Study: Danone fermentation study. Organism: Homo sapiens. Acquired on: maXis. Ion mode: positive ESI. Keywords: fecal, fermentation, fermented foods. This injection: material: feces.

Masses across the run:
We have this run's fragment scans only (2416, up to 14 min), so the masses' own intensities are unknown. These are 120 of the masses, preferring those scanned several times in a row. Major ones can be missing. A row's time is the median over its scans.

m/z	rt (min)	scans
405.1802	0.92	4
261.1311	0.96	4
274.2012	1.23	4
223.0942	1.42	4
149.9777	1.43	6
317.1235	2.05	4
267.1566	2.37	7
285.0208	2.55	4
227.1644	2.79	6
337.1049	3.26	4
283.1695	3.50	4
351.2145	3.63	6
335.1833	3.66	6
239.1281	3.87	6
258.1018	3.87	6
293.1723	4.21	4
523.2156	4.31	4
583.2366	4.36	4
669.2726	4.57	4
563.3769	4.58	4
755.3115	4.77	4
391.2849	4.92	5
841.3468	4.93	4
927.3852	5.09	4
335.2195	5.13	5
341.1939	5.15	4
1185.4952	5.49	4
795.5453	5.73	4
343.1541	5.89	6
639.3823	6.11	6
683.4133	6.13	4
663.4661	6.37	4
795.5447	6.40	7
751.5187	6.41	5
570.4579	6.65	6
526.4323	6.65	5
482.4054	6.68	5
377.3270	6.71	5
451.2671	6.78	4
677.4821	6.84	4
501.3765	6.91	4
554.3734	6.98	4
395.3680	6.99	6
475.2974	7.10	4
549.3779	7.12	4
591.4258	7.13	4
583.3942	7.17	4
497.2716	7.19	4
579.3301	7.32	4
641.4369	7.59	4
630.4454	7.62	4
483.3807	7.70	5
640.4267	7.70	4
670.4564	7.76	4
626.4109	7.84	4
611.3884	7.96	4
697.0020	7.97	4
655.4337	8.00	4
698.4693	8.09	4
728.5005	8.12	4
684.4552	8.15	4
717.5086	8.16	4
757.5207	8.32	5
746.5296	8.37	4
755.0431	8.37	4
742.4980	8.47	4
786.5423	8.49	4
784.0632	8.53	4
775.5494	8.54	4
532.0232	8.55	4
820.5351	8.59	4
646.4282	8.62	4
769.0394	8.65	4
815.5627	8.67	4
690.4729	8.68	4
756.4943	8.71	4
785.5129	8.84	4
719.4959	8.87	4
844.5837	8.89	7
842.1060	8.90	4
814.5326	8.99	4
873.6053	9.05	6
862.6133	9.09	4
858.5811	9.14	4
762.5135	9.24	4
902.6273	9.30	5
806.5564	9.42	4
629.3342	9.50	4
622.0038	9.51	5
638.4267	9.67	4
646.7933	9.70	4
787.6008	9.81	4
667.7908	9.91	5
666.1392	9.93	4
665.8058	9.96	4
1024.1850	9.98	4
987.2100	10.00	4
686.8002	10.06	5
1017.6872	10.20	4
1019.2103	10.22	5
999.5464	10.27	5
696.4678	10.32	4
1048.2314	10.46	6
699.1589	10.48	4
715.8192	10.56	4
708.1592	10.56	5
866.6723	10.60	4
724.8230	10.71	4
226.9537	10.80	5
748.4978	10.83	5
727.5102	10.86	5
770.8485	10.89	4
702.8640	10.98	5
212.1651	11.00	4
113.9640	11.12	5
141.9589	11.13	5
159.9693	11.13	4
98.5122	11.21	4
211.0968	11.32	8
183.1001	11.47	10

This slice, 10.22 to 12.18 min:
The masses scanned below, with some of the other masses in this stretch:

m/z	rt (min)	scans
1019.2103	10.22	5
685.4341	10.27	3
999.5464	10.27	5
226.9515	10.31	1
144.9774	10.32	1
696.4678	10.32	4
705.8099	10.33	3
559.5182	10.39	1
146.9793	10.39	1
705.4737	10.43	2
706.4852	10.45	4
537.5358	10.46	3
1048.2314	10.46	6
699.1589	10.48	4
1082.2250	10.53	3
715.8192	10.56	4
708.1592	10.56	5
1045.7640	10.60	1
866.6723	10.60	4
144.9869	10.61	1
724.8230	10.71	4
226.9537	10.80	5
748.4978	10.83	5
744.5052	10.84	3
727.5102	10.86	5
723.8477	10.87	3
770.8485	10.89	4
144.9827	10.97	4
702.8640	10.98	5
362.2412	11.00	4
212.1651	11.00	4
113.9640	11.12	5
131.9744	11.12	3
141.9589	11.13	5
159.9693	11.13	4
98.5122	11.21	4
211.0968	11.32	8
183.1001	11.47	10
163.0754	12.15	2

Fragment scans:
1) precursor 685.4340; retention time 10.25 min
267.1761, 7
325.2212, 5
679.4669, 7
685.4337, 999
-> Ion formula probably C42H63NaO4P+. This ion alone may not settle the call.

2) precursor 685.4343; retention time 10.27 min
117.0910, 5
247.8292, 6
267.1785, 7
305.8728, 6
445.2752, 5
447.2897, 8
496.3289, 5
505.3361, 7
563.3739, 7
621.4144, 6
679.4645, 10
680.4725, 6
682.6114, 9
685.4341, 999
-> Ion formula probably C42H63NaO4P+. This ion alone may not settle the call.

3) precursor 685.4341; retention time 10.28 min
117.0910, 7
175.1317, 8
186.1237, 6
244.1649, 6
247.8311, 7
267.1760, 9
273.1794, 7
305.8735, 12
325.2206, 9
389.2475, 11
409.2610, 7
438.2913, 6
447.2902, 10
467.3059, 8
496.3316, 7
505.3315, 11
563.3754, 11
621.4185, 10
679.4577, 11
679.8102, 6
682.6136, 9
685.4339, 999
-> Ion formula probably C42H63NaO4P+. This ion alone may not settle the call.

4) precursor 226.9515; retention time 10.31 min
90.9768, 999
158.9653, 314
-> Reads as salt cluster ion.

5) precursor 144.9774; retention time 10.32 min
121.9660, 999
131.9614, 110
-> Reads as inorganic or metal-containing ion.

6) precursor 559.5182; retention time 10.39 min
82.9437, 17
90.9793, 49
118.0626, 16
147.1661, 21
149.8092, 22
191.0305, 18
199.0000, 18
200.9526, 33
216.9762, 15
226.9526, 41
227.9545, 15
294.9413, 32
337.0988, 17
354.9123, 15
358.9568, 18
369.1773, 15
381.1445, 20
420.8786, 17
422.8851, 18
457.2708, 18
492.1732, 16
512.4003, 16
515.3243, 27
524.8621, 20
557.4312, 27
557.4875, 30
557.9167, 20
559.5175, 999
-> The ion is C34H68N2NaO2+. This ion alone may not settle the call.

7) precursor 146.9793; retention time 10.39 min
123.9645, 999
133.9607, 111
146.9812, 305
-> Reads as inorganic or metal-containing ion.

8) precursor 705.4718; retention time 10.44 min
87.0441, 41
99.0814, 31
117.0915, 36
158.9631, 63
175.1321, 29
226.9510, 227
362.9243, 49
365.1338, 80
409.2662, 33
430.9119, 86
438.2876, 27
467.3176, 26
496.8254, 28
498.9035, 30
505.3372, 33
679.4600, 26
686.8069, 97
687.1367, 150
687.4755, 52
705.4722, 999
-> Low-mass fragments fit 117.0915 C6H13O2+, 87.0441 C4H7O2+. Formula: undetermined. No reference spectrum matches.

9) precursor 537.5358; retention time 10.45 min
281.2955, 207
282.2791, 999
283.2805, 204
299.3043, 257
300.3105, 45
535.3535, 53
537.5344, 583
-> [M+H]+ of C34H68N2O2; a weak lead is N-[2-(hexadecanoylamino)ethyl]hexadecanamide, CCCCCCCCCCCCCCCC(=O)NCCNC(=O)CCCCCCCCCCCCCCC or something close to it. A better scan would help confirm this.
Peaks:
- 537.5344 C34H69N2O2+ precursor
- 299.3043 C18H39N2O+
- 282.2791 C18H36NO+
- 281.2955 C18H37N2+

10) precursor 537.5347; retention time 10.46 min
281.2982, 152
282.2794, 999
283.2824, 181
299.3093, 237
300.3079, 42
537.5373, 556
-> [M+H]+ of C34H68N2O2; a weak lead is N-[2-(hexadecanoylamino)ethyl]hexadecanamide, CCCCCCCCCCCCCCCC(=O)NCCNC(=O)CCCCCCCCCCCCCCC or something close to it. A better scan would help confirm this.
Peaks:
- 537.5373 C34H69N2O2+ precursor
- 282.2794 C18H36NO+

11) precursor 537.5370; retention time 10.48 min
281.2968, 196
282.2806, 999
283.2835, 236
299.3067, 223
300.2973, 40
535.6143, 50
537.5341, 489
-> Ion formula probably C34H69N2O2+. A better scan would help confirm this.

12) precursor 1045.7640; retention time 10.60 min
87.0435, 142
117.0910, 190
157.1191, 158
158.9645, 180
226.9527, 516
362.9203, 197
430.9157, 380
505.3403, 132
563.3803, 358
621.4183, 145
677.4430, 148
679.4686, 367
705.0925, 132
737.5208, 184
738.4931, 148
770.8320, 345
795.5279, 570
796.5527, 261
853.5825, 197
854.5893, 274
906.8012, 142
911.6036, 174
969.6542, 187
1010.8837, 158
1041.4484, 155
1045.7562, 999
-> Low-mass fragments fit 117.0910 C6H13O2+, 87.0435 C4H7O2+. Formula: undetermined. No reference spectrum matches.

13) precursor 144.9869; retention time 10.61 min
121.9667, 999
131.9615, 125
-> Reads as inorganic or metal-containing ion.

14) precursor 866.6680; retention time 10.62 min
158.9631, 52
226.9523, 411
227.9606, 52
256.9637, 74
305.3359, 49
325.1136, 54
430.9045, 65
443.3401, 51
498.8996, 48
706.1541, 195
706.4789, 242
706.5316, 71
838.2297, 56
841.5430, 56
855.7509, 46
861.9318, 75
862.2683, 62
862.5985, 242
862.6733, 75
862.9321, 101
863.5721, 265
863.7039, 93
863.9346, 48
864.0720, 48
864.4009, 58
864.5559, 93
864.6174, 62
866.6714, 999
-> Ion formula probably C48H93NNaO10+. This ion alone may not settle the call. Some main peaks are unassigned, so the spectrum may be mixed.

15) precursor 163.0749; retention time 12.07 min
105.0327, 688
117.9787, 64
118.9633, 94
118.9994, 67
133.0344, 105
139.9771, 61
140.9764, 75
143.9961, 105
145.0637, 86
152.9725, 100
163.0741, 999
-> Ion C10H11O2+, likely [M+H]+ of C10H10O2; structure open.
Peaks:
- 163.0741 C10H11O2+ precursor
- 145.0637 C10H9O+ (loss of H2O)
- 105.0327 C7H5O+ (loss of C3H6O)
Structure candidates for C10H10O2 [M+H]+, most likely first:
- Benzoylacetone, CC(=O)CC(=O)c1ccccc1: 0.44
- 1-ethyl-3-phenyl-2,4-dioxabicyclo[1.1.0]butane, CCC12OC1(c1ccccc1)O2: 0.11
- Allyl benzoate, C=CCOC(=O)c1ccccc1: 0.08
- none of these: 0.37

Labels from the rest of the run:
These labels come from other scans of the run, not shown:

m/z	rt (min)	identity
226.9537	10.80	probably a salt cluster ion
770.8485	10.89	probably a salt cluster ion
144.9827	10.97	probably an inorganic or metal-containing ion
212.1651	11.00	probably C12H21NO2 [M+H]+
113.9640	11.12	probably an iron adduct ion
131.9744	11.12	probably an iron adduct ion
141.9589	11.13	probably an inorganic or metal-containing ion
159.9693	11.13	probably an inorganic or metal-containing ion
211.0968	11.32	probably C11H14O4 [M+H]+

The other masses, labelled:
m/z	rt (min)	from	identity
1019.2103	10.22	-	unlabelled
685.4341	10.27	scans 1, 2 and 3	tentatively C42H63NaO4P+
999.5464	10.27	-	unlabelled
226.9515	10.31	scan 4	probably a salt cluster ion
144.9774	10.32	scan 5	probably an inorganic or metal-containing ion
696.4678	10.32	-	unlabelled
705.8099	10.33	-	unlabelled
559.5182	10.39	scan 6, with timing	probably [M+Na]+ of the molecule that gives 537.5358 (tentatively N-[2-(hexadecanoylamino)ethyl]hexadecanamide or an isomer), usually a lab contaminant
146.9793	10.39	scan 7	probably an inorganic or metal-containing ion
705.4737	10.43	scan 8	unlabelled
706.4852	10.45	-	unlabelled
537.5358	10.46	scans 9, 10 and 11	tentatively N-[2-(hexadecanoylamino)ethyl]hexadecanamide or an isomer, C34H68N2O2 [M+H]+, usually a lab contaminant
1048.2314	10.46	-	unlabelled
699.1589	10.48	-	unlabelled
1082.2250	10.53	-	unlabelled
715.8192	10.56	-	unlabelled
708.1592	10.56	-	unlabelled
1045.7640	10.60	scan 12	unlabelled
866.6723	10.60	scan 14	tentatively C48H93NNaO10+ (the spectrum may be mixed)
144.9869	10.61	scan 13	probably an inorganic or metal-containing ion
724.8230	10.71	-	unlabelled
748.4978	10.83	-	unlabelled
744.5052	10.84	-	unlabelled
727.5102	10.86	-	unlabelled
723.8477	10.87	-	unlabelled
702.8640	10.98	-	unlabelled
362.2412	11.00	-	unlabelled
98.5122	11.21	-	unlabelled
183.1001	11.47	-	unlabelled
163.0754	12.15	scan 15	probably C10H10O2 [M+H]+

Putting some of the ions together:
- At 10.46 min, 2 masses probably come from one molecule, tentatively N-[2-(hexadecanoylamino)ethyl]hexadecanamide or an isomer (C34H68N2O2), usually a lab contaminant: 537.5358 [M+H]+ and 559.5182 [M+Na]+.